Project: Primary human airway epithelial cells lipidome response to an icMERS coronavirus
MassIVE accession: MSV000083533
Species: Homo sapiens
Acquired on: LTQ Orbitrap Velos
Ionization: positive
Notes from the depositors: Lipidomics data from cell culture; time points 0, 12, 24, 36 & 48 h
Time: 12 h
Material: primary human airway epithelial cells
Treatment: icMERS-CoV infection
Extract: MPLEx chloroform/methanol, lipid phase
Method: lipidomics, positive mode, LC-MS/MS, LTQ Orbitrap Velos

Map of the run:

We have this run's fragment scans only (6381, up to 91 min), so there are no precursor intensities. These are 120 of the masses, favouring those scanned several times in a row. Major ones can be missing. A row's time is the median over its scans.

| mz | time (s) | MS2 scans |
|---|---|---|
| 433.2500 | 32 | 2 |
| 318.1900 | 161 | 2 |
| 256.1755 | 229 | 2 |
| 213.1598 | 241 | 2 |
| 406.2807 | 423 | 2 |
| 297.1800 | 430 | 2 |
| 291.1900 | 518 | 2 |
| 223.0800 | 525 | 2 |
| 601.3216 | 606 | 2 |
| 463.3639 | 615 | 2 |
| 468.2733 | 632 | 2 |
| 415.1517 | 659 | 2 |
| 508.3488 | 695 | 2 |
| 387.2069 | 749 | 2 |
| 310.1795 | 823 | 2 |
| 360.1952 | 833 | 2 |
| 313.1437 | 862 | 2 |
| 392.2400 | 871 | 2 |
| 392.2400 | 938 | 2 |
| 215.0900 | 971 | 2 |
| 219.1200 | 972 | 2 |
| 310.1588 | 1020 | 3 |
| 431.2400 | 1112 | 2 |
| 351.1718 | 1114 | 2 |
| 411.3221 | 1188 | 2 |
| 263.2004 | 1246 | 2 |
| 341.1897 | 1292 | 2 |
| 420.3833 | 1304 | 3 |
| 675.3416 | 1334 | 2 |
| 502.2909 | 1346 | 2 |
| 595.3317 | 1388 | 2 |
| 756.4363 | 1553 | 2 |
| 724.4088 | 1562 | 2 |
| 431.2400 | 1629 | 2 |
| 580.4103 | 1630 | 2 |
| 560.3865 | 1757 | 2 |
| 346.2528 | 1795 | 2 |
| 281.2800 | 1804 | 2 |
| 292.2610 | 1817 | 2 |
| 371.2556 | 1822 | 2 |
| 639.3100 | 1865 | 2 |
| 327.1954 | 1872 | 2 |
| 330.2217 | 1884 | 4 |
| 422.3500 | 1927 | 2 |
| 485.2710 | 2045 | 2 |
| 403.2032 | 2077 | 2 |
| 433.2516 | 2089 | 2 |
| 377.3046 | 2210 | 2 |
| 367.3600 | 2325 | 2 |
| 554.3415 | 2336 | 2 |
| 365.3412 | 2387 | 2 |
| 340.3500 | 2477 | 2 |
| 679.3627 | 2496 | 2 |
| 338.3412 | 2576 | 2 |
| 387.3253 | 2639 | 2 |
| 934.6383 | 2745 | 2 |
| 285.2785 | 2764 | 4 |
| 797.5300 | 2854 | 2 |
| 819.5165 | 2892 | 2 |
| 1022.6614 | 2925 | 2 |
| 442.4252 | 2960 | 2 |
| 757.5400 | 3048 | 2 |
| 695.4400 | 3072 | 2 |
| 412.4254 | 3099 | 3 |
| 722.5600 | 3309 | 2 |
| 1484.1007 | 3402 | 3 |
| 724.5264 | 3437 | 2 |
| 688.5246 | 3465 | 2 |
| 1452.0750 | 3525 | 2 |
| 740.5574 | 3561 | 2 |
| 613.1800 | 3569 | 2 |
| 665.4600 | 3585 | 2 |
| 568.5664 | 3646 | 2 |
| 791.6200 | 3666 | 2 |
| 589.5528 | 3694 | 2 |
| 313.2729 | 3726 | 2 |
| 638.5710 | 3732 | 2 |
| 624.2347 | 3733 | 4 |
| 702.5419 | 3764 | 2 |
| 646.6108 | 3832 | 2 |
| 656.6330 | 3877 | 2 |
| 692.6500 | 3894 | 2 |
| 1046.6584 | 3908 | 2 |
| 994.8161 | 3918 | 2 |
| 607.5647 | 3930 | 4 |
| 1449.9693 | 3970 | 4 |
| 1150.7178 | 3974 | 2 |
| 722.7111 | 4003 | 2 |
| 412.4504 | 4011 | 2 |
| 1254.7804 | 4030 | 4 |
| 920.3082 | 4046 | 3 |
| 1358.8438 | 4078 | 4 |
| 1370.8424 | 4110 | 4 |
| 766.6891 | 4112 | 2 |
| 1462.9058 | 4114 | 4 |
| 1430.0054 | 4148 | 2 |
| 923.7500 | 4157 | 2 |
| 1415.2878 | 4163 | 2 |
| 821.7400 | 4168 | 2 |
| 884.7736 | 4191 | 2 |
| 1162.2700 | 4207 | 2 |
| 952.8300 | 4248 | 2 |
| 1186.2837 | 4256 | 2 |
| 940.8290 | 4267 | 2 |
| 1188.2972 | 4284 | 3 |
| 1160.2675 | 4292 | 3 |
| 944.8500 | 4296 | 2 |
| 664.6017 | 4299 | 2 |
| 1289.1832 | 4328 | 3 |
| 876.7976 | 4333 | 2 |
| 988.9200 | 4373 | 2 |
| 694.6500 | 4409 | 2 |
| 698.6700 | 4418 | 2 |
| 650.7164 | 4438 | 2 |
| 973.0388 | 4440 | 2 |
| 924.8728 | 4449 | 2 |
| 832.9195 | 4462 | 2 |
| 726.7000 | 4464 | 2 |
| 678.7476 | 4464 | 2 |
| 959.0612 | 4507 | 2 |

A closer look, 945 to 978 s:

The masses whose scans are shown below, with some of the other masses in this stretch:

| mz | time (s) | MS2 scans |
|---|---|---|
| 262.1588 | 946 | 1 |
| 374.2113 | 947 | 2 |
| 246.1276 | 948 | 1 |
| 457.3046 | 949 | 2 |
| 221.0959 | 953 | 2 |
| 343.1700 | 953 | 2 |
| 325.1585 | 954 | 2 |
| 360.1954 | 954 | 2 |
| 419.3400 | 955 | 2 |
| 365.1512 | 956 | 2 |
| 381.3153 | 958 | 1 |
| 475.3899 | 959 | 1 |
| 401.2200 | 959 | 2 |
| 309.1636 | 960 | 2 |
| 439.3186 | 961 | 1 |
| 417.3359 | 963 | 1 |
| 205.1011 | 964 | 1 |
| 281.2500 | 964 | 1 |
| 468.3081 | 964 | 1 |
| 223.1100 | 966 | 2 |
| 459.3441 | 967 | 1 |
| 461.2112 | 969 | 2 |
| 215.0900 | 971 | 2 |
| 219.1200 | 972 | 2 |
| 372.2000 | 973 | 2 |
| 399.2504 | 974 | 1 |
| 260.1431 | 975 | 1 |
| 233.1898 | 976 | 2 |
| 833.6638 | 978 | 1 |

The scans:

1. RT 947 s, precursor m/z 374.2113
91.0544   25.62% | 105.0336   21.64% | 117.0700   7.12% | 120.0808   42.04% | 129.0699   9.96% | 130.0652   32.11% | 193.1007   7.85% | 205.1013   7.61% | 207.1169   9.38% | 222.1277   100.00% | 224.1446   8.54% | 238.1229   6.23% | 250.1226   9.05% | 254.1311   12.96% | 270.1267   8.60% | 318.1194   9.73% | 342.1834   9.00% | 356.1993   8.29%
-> Best ion formula, uncertain: C25H28NO2+. Confidence 0.51.
Peaks:
- 91.0544 C7H7+
- 105.0336 C7H5O+
- 117.0700 C9H9+
- 120.0808 C8H10N+
- 129.0699 C10H9+
- 130.0652 C9H8N+
- 193.1007 C15H13+ loss of C10H15NO2
- 205.1013 C16H13+ loss of C9H15NO2
- 207.1169 C16H15+ loss of C9H13NO2
- 222.1277 C16H16N+ loss of C9H12O2
- 224.1446 C16H18N+ loss of C9H10O2
- 238.1229 C16H16NO+ loss of C9H12O
- 250.1226 C17H16NO+ loss of C8H12O
- 254.1311 C17H18O2+•
- 270.1267 C20H16N+ loss of C5H12O2
- 342.1834 C24H24NO+ loss of CH4O
- 356.1993 C25H26NO+ loss of H2O

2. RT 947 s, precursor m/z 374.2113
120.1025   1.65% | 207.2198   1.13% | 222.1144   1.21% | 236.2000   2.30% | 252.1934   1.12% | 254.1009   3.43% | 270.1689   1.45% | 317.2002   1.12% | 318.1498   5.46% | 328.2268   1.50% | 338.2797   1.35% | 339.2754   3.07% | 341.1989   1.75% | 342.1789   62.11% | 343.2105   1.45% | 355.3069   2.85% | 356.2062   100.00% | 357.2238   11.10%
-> Best ion formula, uncertain: C22H29FNO3+.

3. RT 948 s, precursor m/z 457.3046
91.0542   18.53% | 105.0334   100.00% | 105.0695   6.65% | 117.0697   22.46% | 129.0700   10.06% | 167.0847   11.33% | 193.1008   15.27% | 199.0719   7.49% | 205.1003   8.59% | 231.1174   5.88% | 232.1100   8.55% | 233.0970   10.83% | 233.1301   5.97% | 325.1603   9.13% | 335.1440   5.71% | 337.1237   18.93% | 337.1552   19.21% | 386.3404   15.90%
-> Small ions: 129.0700 C10H9+, 117.0697 C9H9+, 105.0695 C8H9+, 91.0542 C7H7+. Tentative formulas, best first: C27H41N2O4+, score 0.24.

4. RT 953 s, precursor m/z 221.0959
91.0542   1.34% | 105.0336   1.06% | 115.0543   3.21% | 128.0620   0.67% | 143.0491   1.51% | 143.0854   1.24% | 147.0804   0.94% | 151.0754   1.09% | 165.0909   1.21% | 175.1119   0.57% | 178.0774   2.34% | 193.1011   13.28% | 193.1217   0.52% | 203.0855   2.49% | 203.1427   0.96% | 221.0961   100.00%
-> Composition C16H13O+; not identified further. Confidence 1.00.
Peaks:
- 91.0542 C7H7+ loss of C9H6O
- 105.0336 C7H5O+ loss of C9H8
- 115.0543 C9H7+ loss of C7H6O
- 143.0491 C10H7O+ loss of C6H6
- 178.0774 C14H10+•
- 193.1011 C15H13+ loss of CO
- 203.0855 C16H11+ loss of H2O
- 221.0961 C16H13O+ (precursor)

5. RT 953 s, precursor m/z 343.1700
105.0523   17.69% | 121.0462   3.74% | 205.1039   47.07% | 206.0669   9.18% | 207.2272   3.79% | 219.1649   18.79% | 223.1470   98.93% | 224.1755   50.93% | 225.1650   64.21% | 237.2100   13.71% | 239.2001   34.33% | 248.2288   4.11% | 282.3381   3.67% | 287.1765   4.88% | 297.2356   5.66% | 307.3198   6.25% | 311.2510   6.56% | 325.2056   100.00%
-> Best ion formula, uncertain: C24H23O2+. This scan alone may not settle the call.

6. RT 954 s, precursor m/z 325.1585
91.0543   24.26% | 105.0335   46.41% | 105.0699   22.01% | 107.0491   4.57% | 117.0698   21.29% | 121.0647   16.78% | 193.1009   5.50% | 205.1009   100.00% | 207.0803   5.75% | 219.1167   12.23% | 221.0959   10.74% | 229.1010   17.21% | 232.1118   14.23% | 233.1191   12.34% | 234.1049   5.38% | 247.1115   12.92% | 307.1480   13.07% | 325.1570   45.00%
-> Composition C24H21O+; not identified further. Confidence 0.95.
Peaks:
- 91.0543 C7H7+
- 105.0335 C7H5O+
- 105.0699 C8H9+
- 107.0491 C7H7O+
- 117.0698 C9H9+
- 121.0647 C8H9O+
- 193.1009 C15H13+ loss of C9H8O
- 205.1009 C16H13+ loss of C8H8O
- 207.0803 C15H11O+ loss of C9H10
- 219.1167 C17H15+ loss of C7H6O
- 221.0959 C16H13O+ loss of C8H8
- 229.1010 C18H13+ loss of C6H8O
- 247.1115 C18H15O+ loss of C6H6
- 307.1480 C24H19+ loss of H2O
- 325.1570 C24H21O+ (precursor)

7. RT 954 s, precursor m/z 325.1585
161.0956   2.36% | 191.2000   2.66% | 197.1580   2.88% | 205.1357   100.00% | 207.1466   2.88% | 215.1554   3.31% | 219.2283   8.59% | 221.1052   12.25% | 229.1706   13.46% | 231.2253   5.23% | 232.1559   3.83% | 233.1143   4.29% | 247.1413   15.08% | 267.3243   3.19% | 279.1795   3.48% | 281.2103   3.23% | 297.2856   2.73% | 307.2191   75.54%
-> Composition C24H21O+; not identified further. This scan alone may not settle the call. Some main peaks are unassigned, so the spectrum may be mixed.

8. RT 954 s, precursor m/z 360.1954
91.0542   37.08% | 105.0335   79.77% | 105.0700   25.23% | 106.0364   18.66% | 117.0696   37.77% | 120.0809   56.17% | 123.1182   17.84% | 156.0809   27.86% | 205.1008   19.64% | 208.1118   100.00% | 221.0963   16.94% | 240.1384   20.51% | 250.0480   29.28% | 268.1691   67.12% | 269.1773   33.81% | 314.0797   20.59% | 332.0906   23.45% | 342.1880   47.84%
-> C24H26NO2+; most likely C24H25NO2 as [M+H]+. No structure assigned. Confidence 0.74.
Peaks:
- 91.0542 C7H7+
- 105.0335 C7H5O+
- 105.0700 C8H9+
- 117.0696 C9H9+
- 120.0809 C8H10N+
- 156.0809 C11H10N+
- 205.1008 C16H13+ loss of C8H13NO2
- 208.1118 C15H14N+ loss of C9H12O2
- 221.0963 C16H13O+ loss of C8H13NO
- 240.1384 C16H18NO+ loss of C8H8O
- 268.1691 C18H22NO+ loss of C6H4O
- 269.1773 C18H23NO+•

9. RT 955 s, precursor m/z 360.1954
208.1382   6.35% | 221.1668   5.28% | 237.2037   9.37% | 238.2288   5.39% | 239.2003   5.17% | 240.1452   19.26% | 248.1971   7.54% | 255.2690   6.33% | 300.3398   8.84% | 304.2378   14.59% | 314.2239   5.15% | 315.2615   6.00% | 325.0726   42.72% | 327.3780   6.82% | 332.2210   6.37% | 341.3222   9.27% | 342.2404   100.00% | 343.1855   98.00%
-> Best ion formula, uncertain: C24H26NO2+. This scan alone may not settle the call. Some main peaks are unassigned, so the spectrum may be mixed.

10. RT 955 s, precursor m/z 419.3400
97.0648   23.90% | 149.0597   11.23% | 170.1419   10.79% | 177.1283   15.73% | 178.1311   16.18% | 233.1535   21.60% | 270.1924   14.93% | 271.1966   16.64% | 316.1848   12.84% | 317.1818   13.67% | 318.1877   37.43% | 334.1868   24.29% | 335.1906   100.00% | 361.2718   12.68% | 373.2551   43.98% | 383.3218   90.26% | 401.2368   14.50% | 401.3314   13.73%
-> Losses from the precursor: H2O to 401.3314.

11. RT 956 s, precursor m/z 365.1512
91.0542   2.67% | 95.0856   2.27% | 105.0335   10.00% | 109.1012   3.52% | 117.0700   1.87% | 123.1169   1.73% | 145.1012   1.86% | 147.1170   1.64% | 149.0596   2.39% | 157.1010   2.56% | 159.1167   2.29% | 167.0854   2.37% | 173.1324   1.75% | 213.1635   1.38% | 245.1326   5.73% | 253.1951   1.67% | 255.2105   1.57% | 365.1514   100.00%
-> Best ion formula, uncertain: C24H22NaO2+. This ion alone may not settle the call. Confidence 0.78.
Peaks:
- 91.0542 C7H7+
- 95.0856 C7H11+
- 105.0335 C7H5O+
- 109.1012 C8H13+
- 117.0700 C9H9+
- 123.1169 C9H15+
- 145.1012 C11H13+
- 147.1170 C11H15+
- 149.0596 C9H9O2+
- 157.1010 C12H13+
- 159.1167 C12H15+
- 167.0854 C13H11+ loss of C11H11NaO2
- 173.1324 C13H17+ loss of C11H5NaO2
- 245.1326 C19H17+ loss of C5H5NaO2
- 365.1514 C24H22NaO2+ (precursor)

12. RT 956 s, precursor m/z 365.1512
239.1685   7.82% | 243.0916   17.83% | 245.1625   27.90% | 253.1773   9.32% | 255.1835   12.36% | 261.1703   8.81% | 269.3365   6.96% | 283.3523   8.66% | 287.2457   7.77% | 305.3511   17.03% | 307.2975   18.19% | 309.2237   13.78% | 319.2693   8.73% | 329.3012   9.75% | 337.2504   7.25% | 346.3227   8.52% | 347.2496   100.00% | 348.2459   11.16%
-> Best ion formula, uncertain: C24H22NaO2+. This ion alone may not settle the call. Some main peaks are unassigned, so the spectrum may be mixed.

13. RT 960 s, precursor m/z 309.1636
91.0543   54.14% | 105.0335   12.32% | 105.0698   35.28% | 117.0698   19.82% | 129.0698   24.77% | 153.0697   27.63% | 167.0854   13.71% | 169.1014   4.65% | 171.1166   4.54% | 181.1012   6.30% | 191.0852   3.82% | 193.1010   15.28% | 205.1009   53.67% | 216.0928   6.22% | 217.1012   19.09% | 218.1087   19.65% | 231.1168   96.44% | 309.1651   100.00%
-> Composition C24H21+; not identified further. Confidence 1.00.
Peaks:
- 91.0543 C7H7+
- 105.0698 C8H9+
- 117.0698 C9H9+ loss of C15H12
- 129.0698 C10H9+ loss of C14H12
- 153.0697 C12H9+ loss of C12H12
- 167.0854 C13H11+ loss of C11H10
- 169.1014 C13H13+ loss of C11H8
- 171.1166 C13H15+ loss of C11H6
- 181.1012 C14H13+ loss of C10H8
- 193.1010 C15H13+ loss of C9H8
- 205.1009 C16H13+ loss of C8H8
- 217.1012 C17H13+ loss of C7H8
- 218.1087 C17H14+•
- 231.1168 C18H15+ loss of C6H6
- 309.1651 C24H21+ (precursor)

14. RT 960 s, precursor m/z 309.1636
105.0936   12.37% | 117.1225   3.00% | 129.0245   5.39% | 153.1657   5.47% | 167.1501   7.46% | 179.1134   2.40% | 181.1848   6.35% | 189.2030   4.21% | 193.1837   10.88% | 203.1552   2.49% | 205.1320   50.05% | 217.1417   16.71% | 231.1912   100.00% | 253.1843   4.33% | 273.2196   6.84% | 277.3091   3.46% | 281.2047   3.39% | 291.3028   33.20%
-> Composition C24H21+; not identified further. This scan alone may not settle the call. Some main peaks are unassigned, so the spectrum may be mixed.

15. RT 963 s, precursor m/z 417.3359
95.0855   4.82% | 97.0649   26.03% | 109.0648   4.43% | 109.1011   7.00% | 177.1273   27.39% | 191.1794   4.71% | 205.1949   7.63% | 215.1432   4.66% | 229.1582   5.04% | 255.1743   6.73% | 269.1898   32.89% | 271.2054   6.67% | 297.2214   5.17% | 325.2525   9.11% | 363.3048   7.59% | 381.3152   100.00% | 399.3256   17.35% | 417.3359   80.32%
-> C27H45O3+; most likely C27H44O3 as [M+H]+. No structure assigned. Confidence 0.76. Likely class: Steroids and steroid derivatives.
Peaks:
- 95.0855 C7H11+
- 97.0649 C6H9O+
- 109.0648 C7H9O+
- 109.1011 C8H13+
- 177.1273 C12H17O+
- 191.1794 C14H23+
- 205.1949 C15H25+
- 215.1432 C15H19O+
- 229.1582 C16H21O+ loss of C11H24O2
- 271.2054 C19H27O+ loss of C8H18O2
- 363.3048 C27H39+ loss of 3 H2O
- 381.3152 C27H41O+ loss of 2 H2O
- 399.3256 C27H43O2+ loss of H2O
- 417.3359 C27H45O3+ (precursor)

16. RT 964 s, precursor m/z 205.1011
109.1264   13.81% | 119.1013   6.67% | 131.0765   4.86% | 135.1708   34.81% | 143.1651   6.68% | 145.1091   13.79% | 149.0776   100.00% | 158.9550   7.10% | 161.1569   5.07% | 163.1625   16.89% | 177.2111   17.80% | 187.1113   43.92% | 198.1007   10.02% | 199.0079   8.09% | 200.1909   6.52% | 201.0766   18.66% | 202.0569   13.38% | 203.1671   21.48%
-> Best ion formula, uncertain: C16H13+. This ion alone may not settle the call. Some main peaks are unassigned, so the spectrum may be mixed.

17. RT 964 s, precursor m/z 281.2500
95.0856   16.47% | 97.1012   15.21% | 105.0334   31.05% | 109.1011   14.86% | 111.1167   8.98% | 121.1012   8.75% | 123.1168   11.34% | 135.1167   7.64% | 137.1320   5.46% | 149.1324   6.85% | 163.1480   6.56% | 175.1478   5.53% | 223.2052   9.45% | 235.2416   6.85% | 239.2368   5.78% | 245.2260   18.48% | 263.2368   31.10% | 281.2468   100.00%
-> Unknown.

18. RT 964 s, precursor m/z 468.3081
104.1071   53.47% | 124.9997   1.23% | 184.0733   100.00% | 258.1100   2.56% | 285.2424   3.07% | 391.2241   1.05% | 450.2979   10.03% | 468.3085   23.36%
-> lysophosphatidylcholine; LPC 14:0; C22H46NO7P; [M+H]+.
Peaks:
- 104.1071 C5H14NO+
- 184.0733 C5H15NO4P+
- 450.2979 C22H45NO6P+ loss of H2O
- 468.3085 C22H47NO7P+ (precursor)

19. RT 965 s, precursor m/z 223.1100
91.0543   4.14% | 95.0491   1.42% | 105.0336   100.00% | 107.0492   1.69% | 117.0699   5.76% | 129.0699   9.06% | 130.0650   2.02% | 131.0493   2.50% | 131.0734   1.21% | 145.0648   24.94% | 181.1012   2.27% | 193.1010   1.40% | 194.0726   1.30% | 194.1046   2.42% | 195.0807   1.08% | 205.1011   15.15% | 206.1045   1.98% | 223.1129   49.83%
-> C16H15O+; most likely C16H14O as [M+H]+. No structure assigned. Confidence 0.86.
Possible structures for C16H14O [M+H]+ (probability):
- Dypnone, CC(=CC(=O)c1ccccc1)c1ccccc1 0.07
- 3-(4-methylphenyl)-1-phenylprop-2-en-1-one, Cc1ccc(C=CC(=O)c2ccccc2)cc1 0.07
- 3-cyclohepta-1,3,6-trien-1-yl-1-phenylprop-2-en-1-one, O=C(C=CC1=CC=CCC=C1)c1ccccc1 0.07
- 3-cyclohepta-1,4,6-trien-1-yl-1-phenylprop-2-en-1-one, O=C(C=CC1=CCC=CC=C1)c1ccccc1 0.03
- something else 0.76
Peaks:
- 91.0543 C7H7+ loss of C9H8O
- 105.0336 C7H5O+ loss of C9H10
- 117.0699 C9H9+ loss of C7H6O
- 129.0699 C10H9+ loss of C6H6O
- 145.0648 C10H9O+ loss of C6H6
- 205.1011 C16H13+ loss of H2O
- 223.1129 C16H15O+ (precursor)

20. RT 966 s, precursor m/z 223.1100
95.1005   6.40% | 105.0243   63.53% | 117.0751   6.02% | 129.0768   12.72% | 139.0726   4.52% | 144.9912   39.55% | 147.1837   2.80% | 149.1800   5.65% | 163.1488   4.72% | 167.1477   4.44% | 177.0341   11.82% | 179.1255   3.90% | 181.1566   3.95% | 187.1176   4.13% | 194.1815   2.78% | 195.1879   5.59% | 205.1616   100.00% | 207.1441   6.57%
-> Best ion formula, uncertain: C16H15O+. This scan alone may not settle the call. Some main peaks are unassigned, so the spectrum may be mixed.

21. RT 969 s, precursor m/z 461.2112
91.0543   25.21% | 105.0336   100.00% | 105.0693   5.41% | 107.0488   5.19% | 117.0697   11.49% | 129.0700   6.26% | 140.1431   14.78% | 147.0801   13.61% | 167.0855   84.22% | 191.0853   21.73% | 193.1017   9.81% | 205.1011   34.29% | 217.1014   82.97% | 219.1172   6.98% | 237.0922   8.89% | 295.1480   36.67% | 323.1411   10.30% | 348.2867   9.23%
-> Small ions: 140.1431 C9H18N+, 129.0700 C10H9+, 117.0697 C9H9+, 105.0693 C8H9+, 91.0543 C7H7+.

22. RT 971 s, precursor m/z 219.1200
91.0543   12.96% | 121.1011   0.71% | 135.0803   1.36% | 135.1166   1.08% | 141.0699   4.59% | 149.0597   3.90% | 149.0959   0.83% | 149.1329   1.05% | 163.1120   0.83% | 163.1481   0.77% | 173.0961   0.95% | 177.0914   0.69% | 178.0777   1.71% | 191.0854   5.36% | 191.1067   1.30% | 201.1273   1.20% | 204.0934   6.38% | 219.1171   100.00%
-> Small ions: 135.1166 C10H15+, 121.1011 C9H13+, 91.0543 C7H7+.

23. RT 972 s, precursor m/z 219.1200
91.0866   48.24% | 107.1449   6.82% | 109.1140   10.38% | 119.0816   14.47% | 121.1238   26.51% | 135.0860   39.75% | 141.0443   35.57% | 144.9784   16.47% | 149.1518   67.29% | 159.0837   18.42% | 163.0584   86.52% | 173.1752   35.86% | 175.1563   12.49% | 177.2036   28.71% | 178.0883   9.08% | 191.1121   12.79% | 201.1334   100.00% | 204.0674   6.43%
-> Losses from the precursor: C4H8 to 163.0584. Small ions: 91.0866 C3H11N2O+.

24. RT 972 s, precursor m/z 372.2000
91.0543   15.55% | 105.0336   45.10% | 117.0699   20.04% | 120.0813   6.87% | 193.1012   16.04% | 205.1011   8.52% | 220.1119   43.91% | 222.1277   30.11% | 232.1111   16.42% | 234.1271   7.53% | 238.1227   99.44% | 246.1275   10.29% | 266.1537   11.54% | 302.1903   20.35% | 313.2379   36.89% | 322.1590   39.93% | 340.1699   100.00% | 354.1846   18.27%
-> Small ions: 120.0813 C8H10N+, 117.0699 C9H9+, 91.0543 C7H7+.

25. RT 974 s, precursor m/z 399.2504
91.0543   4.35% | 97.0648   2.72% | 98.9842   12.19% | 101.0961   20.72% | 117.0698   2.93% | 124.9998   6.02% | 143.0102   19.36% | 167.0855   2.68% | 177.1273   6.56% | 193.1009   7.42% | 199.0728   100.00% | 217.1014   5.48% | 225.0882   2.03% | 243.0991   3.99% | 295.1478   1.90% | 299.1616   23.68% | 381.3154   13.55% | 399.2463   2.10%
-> Formula C18H39O7P, ion [M+H]+. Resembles Tri(butoxyethyl)phosphate (CCCCOCCOP(=O)(OCCOCCCC)OCCOCCCC) but not peak for peak; possibly an isomer. (Organic phosphoric acids and derivatives).
Peaks:
- 98.9842 H4O4P+
- 101.0961 C6H13O+
- 124.9998 C2H6O4P+
- 143.0102 C2H8O5P+
- 199.0728 C6H16O5P+
- 225.0882 C8H18O5P+ loss of C10H22O2
- 243.0991 C8H20O6P+ loss of C10H20O
- 299.1616 C12H28O6P+ loss of C6H12O
- 399.2463 C18H40O7P+ (precursor)

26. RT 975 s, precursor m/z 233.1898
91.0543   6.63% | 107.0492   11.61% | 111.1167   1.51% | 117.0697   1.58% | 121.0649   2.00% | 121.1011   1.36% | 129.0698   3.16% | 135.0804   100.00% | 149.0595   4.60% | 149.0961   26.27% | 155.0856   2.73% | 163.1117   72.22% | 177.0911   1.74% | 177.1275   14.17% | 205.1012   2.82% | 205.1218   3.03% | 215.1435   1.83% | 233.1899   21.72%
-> Composition C16H25O+; not identified further. Confidence 1.00.
Possible structures for C16H24O [M+H]+ (probability):
- 6-ethoxy-1,1,4,4-tetramethyl-2,3-dihydronaphthalene, CCOc1ccc2c(c1)C(C)(C)CCC2(C)C 0.06
- 3-ethyl-5,5,8,8-tetramethyl-6,7-dihydronaphthalen-2-ol, CCc1cc2c(cc1O)C(C)(C)CCC2(C)C 0.05
- something else 0.89
Peaks:
- 91.0543 C7H7+ loss of C9H18O
- 107.0492 C7H7O+ loss of C9H18
- 135.0804 C9H11O+ loss of C7H14
- 149.0961 C10H13O+ loss of C6H12
- 163.1117 C11H15O+ loss of C5H10
- 177.1275 C12H17O+ loss of C4H8
- 233.1899 C16H25O+ (precursor)

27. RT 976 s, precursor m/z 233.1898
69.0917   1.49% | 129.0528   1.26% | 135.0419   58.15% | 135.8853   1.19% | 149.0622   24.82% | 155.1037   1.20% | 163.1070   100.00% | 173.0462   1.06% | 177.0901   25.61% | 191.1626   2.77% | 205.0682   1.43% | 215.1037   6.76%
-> Composition C16H25O+; not identified further. This scan alone may not settle the call. Some main peaks are unassigned, so the spectrum may be mixed.

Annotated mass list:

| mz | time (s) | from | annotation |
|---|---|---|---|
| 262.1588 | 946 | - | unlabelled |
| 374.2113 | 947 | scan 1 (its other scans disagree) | tentatively C25H28NO2+ |
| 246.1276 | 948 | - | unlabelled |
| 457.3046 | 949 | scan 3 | unlabelled |
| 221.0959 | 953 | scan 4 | C16H13O+ |
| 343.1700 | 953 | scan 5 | tentatively C24H23O2+ |
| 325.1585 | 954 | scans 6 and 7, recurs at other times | C24H21O+ (perhaps background, or a peak's tail) |
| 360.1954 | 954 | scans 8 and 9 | probably C24H25NO2 [M+H]+ |
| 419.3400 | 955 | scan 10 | unlabelled |
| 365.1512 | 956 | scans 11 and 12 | tentatively C24H22NaO2+ |
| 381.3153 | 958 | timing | probably [M+H-2H2O]+ of the molecule that gives 417.3359 (C27H44O3) |
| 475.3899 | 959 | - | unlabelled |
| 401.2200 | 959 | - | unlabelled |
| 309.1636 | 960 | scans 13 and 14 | C24H21+ |
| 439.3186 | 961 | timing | probably [M+Na]+ of the molecule that gives 417.3359 (C27H44O3) |
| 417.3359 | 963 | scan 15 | probably C27H44O3 [M+H]+ |
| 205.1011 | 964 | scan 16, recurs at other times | tentatively C16H13+ (the spectrum may be mixed) (perhaps background, or a peak's tail) |
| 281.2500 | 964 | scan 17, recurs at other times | unlabelled (perhaps background, or a peak's tail) |
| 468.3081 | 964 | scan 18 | LPC 14:0, C22H46NO7P [M+H]+ |
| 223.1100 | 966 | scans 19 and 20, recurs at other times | probably C16H14O [M+H]+ (perhaps background, or a peak's tail) |
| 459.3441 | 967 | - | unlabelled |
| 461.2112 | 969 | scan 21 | unlabelled |
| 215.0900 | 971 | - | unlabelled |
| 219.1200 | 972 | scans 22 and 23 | unlabelled |
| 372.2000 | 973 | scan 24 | unlabelled |
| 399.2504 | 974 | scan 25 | tentatively Tri(butoxyethyl)phosphate or an isomer, C18H39O7P [M+H]+, usually a lab contaminant |
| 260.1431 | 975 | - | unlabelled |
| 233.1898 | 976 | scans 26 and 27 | C16H25O+ |
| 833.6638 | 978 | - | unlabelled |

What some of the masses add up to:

- At 963 s, 3 masses probably come from one molecule, C27H44O3: 417.3359 [M+H]+, 439.3186 [M+Na]+ and 381.3153 [M+H-2H2O]+.